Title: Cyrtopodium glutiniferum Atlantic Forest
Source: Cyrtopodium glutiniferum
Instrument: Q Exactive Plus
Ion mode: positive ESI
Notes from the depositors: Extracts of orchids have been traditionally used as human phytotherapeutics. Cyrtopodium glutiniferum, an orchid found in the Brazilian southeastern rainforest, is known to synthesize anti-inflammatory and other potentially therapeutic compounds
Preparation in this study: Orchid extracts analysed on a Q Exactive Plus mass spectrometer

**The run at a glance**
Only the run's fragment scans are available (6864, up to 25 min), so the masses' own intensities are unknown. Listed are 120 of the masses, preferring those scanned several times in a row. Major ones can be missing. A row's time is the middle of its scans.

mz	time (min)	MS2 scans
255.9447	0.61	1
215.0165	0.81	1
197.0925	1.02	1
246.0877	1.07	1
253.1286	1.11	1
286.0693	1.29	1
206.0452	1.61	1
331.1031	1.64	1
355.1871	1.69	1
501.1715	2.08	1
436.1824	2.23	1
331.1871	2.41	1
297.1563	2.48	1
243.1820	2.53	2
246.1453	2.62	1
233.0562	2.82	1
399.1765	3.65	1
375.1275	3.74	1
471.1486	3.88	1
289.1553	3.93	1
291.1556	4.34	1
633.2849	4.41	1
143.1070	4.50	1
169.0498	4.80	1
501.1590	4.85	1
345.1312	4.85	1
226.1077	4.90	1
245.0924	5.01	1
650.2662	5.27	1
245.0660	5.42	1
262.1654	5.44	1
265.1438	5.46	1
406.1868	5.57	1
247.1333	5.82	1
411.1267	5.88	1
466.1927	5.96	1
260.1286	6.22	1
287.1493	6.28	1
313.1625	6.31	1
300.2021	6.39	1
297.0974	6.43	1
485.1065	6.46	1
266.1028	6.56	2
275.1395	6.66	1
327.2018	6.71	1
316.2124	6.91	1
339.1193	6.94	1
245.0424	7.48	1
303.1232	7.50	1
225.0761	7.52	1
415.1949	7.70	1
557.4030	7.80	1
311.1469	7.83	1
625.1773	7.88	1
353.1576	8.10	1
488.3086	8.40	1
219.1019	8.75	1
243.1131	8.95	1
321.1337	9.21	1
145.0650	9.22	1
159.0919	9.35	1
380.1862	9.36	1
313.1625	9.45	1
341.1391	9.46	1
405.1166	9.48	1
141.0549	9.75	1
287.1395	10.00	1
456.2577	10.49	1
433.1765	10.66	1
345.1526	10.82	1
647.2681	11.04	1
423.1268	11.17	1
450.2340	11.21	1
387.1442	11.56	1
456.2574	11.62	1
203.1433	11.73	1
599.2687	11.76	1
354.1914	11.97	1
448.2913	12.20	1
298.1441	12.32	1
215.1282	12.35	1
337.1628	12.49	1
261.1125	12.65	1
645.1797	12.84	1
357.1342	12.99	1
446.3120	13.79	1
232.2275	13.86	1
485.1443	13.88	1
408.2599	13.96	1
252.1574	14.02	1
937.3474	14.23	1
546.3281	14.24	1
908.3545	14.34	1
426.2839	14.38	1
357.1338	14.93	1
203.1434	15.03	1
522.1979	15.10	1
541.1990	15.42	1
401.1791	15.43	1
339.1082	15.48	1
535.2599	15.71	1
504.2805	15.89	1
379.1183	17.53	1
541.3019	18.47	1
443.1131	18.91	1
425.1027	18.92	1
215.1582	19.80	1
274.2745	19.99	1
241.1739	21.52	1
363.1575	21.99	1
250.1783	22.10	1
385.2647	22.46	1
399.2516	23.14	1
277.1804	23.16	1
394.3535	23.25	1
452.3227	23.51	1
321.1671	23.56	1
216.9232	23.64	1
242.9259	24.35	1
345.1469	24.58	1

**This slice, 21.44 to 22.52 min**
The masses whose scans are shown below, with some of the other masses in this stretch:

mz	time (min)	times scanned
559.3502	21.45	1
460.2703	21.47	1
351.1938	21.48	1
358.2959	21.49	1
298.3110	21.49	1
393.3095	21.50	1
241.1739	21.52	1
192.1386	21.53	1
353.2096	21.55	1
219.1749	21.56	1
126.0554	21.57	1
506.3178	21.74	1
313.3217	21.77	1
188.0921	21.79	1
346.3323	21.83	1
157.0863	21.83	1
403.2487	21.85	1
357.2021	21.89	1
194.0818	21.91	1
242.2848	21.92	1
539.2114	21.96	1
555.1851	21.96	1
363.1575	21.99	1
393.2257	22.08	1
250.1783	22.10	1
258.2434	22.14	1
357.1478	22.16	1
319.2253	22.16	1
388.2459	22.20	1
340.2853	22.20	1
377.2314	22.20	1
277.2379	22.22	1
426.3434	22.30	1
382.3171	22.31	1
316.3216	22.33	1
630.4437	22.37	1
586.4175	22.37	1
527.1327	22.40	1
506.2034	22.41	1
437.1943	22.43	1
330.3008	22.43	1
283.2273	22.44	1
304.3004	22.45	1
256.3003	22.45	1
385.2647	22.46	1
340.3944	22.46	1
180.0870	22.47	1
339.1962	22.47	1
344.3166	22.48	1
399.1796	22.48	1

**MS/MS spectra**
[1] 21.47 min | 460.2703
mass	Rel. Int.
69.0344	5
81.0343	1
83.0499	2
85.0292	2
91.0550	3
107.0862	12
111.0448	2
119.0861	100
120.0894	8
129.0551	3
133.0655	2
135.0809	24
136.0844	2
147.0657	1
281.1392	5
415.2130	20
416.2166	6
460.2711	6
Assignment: Precursor loses C2H7N to 415.2130. Formula candidates: C26H38NO6+, score 0.83. Under C26H38NO6+: assigned product ions: 415.2130 C24H31O6+, 281.1392 C15H21O5+, 135.0809 C9H11O+, 119.0861 C9H11+, 107.0862 C8H11+, 69.0344 C4H5O+. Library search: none.

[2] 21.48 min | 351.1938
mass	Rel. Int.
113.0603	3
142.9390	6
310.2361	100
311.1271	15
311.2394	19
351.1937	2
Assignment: Best ion formula, uncertain: C18H32KO4+. This ion alone may not settle the call. Some main peaks are unassigned, so the spectrum may be mixed.

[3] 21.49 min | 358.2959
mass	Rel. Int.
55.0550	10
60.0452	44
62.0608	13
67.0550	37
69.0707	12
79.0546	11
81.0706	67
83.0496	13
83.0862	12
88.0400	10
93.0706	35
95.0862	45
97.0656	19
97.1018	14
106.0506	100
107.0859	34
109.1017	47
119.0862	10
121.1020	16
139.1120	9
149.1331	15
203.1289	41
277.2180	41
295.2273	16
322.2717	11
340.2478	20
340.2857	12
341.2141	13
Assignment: Composition C20H40NO4+; not identified further. Estimated probability 1.00.
Peaks: 340.2857 C20H38NO3+ (loss of H2O); 277.2180 C18H29O2+; 203.1289 C10H19O4+; 149.1331 C11H17+; 139.1120 C9H15O+; 121.1020 C9H13+; 119.0862 C9H11+; 109.1017 C8H13+; 107.0859 C8H11+; 106.0506 C3H8NO3+; 97.1018 C7H13+; 97.0656 C6H9O+; 95.0862 C7H11+; 93.0706 C7H9+; 88.0400 C3H6NO2+; 83.0862 C6H11+; 83.0496 C5H7O+; 81.0706 C6H9+; 79.0546 C6H7+; 69.0707 C5H9+; 67.0550 C5H7+; 62.0608 C2H8NO+; 60.0452 C2H6NO+; 55.0550 C4H7+

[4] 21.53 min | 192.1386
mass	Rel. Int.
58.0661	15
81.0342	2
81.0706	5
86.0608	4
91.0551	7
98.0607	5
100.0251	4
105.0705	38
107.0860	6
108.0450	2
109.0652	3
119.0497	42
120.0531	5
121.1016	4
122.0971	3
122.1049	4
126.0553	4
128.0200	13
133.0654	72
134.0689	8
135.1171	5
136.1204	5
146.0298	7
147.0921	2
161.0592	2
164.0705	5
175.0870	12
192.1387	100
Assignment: Composition C12H18NO+; not identified further. Estimated probability 0.99.
Peaks: 192.1387 C12H18NO+ precursor; 135.1171 C10H15+ (loss of C2H3NO); 133.0654 C9H9O+ (loss of C3H9N); 122.0971 C8H12N+ (loss of C4H6O); 121.1016 C9H13+ (loss of C3H5NO); 119.0497 C8H7O+ (loss of C4H11N); 107.0860 C8H11+ (loss of C4H7NO); 105.0705 C8H9+ (loss of C4H9NO); 98.0607 C5H8NO+ (loss of C7H10); 91.0551 C7H7+; 86.0608 C4H8NO+; 81.0706 C6H9+; 58.0661 C3H8N+

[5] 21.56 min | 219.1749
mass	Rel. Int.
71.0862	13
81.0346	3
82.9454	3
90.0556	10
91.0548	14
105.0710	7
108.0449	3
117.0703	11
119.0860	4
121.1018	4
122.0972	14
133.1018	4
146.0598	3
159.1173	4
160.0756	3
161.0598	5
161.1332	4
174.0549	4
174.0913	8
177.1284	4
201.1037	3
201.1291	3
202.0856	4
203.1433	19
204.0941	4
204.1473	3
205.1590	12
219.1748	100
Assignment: Composition C15H23O+; not identified further. Estimated probability 0.98.
Peaks: 219.1748 C15H23O+ precursor; 205.1590 C14H21O+ (loss of CH2); 203.1433 C14H19O+ (loss of CH4); 177.1284 C12H17O+ (loss of C3H6); 161.1332 C12H17+ (loss of C3H6O); 159.1173 C12H15+ (loss of C3H8O); 133.1018 C10H13+ (loss of C5H10O); 121.1018 C9H13+ (loss of C6H10O); 119.0860 C9H11+; 117.0703 C9H9+; 105.0710 C8H9+; 91.0548 C7H7+; 81.0346 C5H5O+; 71.0862 C5H11+

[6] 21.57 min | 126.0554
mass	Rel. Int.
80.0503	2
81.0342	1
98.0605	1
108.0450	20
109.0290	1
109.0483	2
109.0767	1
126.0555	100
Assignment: Composition C6H8NO2+; not identified further. Estimated probability 1.00.
Peaks: 126.0555 C6H8NO2+ precursor; 109.0290 C6H5O2+ (loss of NH3); 108.0450 C6H6NO+ (loss of H2O); 98.0605 C5H8NO+ (loss of CO); 81.0342 C5H5O+ (loss of CH3NO); 80.0503 C5H6N+ (loss of CH2O2)

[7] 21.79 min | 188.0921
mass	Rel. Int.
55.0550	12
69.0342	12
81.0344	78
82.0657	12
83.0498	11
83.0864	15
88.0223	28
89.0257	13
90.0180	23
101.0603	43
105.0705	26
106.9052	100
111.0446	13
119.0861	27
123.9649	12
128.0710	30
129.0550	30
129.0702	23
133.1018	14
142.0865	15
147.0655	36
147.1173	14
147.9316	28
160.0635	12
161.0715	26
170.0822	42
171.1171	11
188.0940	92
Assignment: Composition C8H14NO4+; not identified further. Estimated probability 0.98.
Peaks: 188.0940 C8H14NO4+ precursor; 170.0822 C8H12NO3+ (loss of H2O); 147.0655 C6H11O4+ (loss of C2H3N); 142.0865 C7H12NO2+ (loss of CH2O2); 129.0550 C6H9O3+ (loss of C2H5NO); 128.0710 C6H10NO2+ (loss of C2H4O2); 111.0446 C6H7O2+ (loss of C2H7NO2); 101.0603 C5H9O2+ (loss of C3H5NO2); 83.0864 C6H11+; 83.0498 C5H7O+; 82.0657 C5H8N+; 81.0344 C5H5O+; 69.0342 C4H5O+; 55.0550 C4H7+

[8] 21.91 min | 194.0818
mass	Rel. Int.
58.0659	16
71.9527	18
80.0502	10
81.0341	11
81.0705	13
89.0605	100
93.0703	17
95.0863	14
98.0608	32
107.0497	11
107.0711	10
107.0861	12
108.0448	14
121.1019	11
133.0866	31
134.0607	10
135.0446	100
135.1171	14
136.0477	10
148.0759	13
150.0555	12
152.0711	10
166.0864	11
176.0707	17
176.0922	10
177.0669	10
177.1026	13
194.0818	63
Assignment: Composition C10H12NO3+; not identified further. This scan alone may not settle the call. Estimated probability 0.96.
Peaks: 194.0818 C10H12NO3+ precursor; 176.0707 C10H10NO2+ (loss of H2O); 166.0864 C9H12NO2+ (loss of CO); 152.0711 C8H10NO2+ (loss of C2H2O); 150.0555 C8H8NO2+ (loss of C2H4O); 148.0759 C9H10NO+ (loss of CH2O2); 135.0446 C8H7O2+ (loss of C2H5NO); 134.0607 C8H8NO+ (loss of C2H4O2); 108.0448 C6H6NO+ (loss of C4H6O2); 107.0861 C8H11+ (loss of C2HNO3); 107.0497 C7H7O+ (loss of C3H5NO2); 98.0608 C5H8NO+ (loss of C5H4O2); 95.0863 C7H11+ (loss of C3HNO3); 93.0703 C7H9+; 89.0605 C4H9O2+; 81.0705 C6H9+; 81.0341 C5H5O+; 80.0502 C5H6N+; 58.0659 C3H8N+

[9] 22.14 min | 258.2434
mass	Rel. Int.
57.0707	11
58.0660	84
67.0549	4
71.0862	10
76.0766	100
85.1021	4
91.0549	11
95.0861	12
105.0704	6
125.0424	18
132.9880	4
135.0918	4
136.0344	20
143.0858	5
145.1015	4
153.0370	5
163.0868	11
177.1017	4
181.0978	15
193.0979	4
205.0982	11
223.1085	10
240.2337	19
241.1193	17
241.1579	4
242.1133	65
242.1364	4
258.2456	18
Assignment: Ion C15H32NO2+, likely [M+H]+ of C15H31NO2; structure open. Estimated probability 0.99.
Peaks: 258.2456 C15H32NO2+ precursor; 240.2337 C15H30NO+ (loss of H2O); 105.0704 C8H9+; 95.0861 C7H11+; 91.0549 C7H7+; 85.1021 C6H13+; 76.0766 C3H10NO+; 71.0862 C5H11+; 67.0549 C5H7+; 58.0660 C3H8N+; 57.0707 C4H9+
Ranked candidates for C15H31NO2 [M+H]+: Lauric isopropanolamide, CCCCCCCCCCCC(=O)NCC(C)O: 0.10; not listed: 0.90

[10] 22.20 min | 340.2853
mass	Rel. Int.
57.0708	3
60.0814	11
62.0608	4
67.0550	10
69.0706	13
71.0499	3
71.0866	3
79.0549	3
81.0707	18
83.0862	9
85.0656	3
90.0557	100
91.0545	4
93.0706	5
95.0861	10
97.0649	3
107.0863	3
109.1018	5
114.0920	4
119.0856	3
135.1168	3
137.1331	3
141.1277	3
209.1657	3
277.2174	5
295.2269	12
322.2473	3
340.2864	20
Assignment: Ion C20H38NO3+, likely [M+H]+ of C20H37NO3; structure open. Estimated probability 0.95.
Peaks: 340.2864 C20H38NO3+ precursor; 277.2174 C18H29O2+; 109.1018 C8H13+; 95.0861 C7H11+; 93.0706 C7H9+; 91.0545 C7H7+; 90.0557 C3H8NO2+; 83.0862 C6H11+; 81.0707 C6H9+; 69.0706 C5H9+; 67.0550 C5H7+; 62.0608 C2H8NO+; 60.0814 C3H10N+

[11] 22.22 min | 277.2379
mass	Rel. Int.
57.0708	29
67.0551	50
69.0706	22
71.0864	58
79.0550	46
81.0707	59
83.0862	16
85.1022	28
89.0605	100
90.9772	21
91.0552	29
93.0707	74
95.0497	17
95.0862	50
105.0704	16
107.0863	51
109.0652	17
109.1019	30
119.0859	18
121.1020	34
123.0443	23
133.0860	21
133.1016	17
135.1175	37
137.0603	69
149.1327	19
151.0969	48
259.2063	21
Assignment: Ion C15H33O4+, likely [M+H]+ of C15H32O4; structure open. Estimated probability 0.96.
Peaks: 151.0969 C6H15O4+; 149.1327 C11H17+; 135.1175 C10H15+; 133.1016 C10H13+; 121.1020 C9H13+; 119.0859 C9H11+; 109.1019 C8H13+; 109.0652 C7H9O+; 107.0863 C8H11+; 105.0704 C8H9+; 95.0862 C7H11+; 95.0497 C6H7O+; 93.0707 C7H9+; 91.0552 C7H7+; 85.1022 C6H13+; 83.0862 C6H11+; 81.0707 C6H9+; 79.0550 C6H7+; 71.0864 C5H11+; 69.0706 C5H9+; 67.0551 C5H7+; 57.0708 C4H9+

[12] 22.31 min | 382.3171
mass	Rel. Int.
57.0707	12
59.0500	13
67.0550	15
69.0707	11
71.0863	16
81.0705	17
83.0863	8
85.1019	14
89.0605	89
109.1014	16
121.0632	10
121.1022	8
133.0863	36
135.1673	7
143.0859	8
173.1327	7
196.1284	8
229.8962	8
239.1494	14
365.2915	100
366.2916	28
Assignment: Ion C19H44NO6+, likely [M+NH4]+ of C19H40O6; structure open. Estimated probability 0.95. Class: Organooxygen compounds.
Peaks: 365.2915 C19H41O6+ (loss of NH3); 239.1494 C10H23O6+; 173.1327 C13H17+; 143.0859 C11H11+; 133.0863 C6H13O3+; 121.1022 C9H13+; 109.1014 C8H13+; 89.0605 C4H9O2+; 85.1019 C6H13+; 83.0863 C6H11+; 81.0705 C6H9+; 71.0863 C5H11+; 69.0707 C5H9+; 67.0550 C5H7+; 59.0500 C3H7O+; 57.0707 C4H9+
Ranked candidates for C19H40O6 [M+NH4]+: 3,6,9,12,15-Pentaoxatetracosan-1-ol, CCCCCCCCCOCCOCCOCCOCCOCCO: 0.31; CC(C)CCCCCCOCCOCCOCCOCCOCCO: 0.06; CCC(C)CCCCCOCCOCCOCCOCCOCCO: 0.05; not listed: 0.58

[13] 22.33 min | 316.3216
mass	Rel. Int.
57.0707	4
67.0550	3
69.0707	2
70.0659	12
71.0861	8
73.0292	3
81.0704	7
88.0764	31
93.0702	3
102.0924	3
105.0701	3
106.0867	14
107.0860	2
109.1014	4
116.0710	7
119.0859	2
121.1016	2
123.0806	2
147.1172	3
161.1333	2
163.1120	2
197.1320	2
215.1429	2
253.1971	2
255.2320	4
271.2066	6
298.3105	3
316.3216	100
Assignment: Composition C19H42NO2+; not identified further. Estimated probability 1.00.
Peaks: 316.3216 C19H42NO2+ precursor; 121.1016 C9H13+; 109.1014 C8H13+; 107.0860 C8H11+; 93.0702 C7H9+; 81.0704 C6H9+; 73.0292 C3H5O2+; 71.0861 C5H11+; 69.0707 C5H9+; 67.0550 C5H7+; 57.0707 C4H9+

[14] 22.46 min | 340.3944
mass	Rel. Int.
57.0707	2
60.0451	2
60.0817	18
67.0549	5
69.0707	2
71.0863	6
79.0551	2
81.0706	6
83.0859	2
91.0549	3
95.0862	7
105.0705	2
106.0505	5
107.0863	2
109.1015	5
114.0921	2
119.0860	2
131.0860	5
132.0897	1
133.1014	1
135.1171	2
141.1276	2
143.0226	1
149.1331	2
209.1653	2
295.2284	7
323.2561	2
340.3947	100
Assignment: By mass alone: 133.1014 C10H13+, 131.0860 C10H11+, 119.0860 C9H11+, 114.0921 C6H12NO+, 109.1015 C8H13+, 107.0863 C8H11+, 106.0505 C3H8NO3+, 105.0705 C8H9+, 95.0862 C7H11+, 91.0549 C7H7+, 83.0859 C6H11+, 81.0706 C6H9+, 79.0551 C6H7+, 71.0863 C5H11+, 69.0707 C5H9+, 67.0549 C5H7+, 60.0451 C2H6NO+. No formula scored well. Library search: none.

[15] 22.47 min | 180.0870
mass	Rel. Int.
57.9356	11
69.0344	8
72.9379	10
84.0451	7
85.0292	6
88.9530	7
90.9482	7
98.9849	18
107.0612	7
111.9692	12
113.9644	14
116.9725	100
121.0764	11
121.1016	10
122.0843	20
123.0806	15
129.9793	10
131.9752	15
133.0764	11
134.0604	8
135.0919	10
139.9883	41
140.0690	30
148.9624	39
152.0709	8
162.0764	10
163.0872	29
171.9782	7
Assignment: Ion C6H14NO5+, likely [M+H]+ of C6H13NO5; structure open. Some main peaks are unassigned, so the spectrum may be mixed.

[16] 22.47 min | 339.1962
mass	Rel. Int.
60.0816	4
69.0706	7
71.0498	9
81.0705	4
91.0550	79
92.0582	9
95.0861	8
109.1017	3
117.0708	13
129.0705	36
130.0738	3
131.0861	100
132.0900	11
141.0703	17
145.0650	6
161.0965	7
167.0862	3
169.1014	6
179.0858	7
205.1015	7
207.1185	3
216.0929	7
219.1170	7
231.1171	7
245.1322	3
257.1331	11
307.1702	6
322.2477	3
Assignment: Ion C22H27O3+, likely [M+H]+ of C22H26O3; structure open. Estimated probability 0.74.
Peaks: 307.1702 C21H23O2+ (loss of CH4O); 257.1331 C20H17+; 219.1170 C17H15+; 205.1015 C16H13+; 179.0858 C14H11+; 169.1014 C13H13+; 161.0965 C11H13O+; 145.0650 C10H9O+; 141.0703 C11H9+; 131.0861 C10H11+; 129.0705 C10H9+; 117.0708 C9H9+; 95.0861 C7H11+; 91.0550 C7H7+; 71.0498 C4H7O+; 69.0706 C5H9+

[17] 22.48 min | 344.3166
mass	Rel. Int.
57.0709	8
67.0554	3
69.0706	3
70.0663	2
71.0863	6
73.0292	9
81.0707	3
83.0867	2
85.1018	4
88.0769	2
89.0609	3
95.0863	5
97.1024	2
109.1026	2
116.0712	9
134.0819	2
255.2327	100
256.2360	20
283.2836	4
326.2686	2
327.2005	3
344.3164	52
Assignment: Ion C20H42NO3+, likely [M]+ of C20H42NO3; structure open. Estimated probability 0.73.
Peaks: 344.3164 C20H42NO3+ precursor; 255.2327 C16H31O2+ (loss of C4H11NO); 116.0712 C5H10NO2+; 95.0863 C7H11+; 73.0292 C3H5O2+; 71.0863 C5H11+; 57.0709 C4H9+
Ranked candidates for C20H42NO3 [M]+: CCCCCCCCCCCCCC(=O)OCC[N+](C)(C)CCO (in silico): 0.13; not listed: 0.87

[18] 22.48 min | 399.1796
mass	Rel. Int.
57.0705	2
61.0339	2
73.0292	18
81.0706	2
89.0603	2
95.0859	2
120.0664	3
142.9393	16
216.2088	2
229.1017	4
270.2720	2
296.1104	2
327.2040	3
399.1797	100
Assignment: By mass alone: 120.0664 C4H10NO3+, 95.0859 C7H11+, 89.0603 C4H9O2+, 81.0706 C6H9+, 73.0292 C3H5O2+, 57.0705 C4H9+. No formula scored well. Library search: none.

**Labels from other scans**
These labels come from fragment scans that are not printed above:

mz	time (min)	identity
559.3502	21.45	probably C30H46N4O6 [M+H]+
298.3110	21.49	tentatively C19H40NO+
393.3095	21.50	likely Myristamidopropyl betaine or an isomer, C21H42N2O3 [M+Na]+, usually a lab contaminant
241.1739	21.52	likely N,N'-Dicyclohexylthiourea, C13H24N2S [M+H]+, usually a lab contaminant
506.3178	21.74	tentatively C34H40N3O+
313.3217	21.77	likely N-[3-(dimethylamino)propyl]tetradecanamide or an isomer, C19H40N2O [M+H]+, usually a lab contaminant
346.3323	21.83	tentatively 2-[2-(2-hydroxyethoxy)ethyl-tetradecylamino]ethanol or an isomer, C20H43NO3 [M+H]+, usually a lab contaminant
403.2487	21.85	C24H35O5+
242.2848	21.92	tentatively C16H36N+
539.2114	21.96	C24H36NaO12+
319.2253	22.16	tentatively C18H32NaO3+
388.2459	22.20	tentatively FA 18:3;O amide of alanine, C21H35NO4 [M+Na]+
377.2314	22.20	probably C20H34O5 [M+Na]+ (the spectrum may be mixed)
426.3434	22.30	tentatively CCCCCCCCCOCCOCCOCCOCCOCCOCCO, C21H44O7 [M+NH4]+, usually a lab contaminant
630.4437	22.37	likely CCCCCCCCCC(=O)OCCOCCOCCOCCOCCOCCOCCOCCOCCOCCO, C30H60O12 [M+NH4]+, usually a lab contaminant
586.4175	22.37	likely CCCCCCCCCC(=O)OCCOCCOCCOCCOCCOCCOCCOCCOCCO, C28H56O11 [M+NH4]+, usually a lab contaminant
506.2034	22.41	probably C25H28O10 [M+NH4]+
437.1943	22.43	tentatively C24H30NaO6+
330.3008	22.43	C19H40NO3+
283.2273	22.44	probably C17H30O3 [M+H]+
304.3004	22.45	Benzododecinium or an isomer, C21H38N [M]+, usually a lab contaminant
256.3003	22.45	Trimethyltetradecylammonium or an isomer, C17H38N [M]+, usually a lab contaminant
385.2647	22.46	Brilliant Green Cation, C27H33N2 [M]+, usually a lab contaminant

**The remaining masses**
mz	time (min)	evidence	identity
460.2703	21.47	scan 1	unlabelled
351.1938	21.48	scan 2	tentatively C18H32KO4+ (the spectrum may be mixed)
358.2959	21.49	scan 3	C20H40NO4+
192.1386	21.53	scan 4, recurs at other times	C12H18NO+ (perhaps background, or a peak's tail)
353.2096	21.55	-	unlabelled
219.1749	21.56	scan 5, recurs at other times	C15H23O+ (perhaps background, or a peak's tail)
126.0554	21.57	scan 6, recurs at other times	C6H8NO2+ (perhaps background, or a peak's tail)
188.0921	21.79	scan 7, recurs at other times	C8H14NO4+ (perhaps background, or a peak's tail)
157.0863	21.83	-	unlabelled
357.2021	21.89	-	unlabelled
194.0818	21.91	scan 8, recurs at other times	probably C10H12NO3+ (perhaps background, or a peak's tail)
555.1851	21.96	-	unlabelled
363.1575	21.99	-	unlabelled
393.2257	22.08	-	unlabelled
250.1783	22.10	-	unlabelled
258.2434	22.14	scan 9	probably C15H31NO2 [M+H]+
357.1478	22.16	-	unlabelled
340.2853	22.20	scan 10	probably C20H37NO3 [M+H]+
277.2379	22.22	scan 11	probably C15H32O4 [M+H]+
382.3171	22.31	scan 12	probably C19H40O6 [M+NH4]+
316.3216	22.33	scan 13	C19H42NO2+
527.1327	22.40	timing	probably [M+K]+ of the molecule that gives 506.2034 (C25H28O10)
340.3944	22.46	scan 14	unlabelled
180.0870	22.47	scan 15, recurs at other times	probably C6H13NO5 [M+H]+ (the spectrum may be mixed) (perhaps background, or a peak's tail)
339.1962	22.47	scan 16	probably C22H26O3 [M+H]+
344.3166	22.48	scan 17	probably C20H42NO3 [M]+
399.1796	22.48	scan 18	unlabelled

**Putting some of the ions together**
- At 22.41 min, 2 masses probably come from one molecule, C25H28O10: 506.2034 [M+NH4]+ and 527.1327 [M+K]+.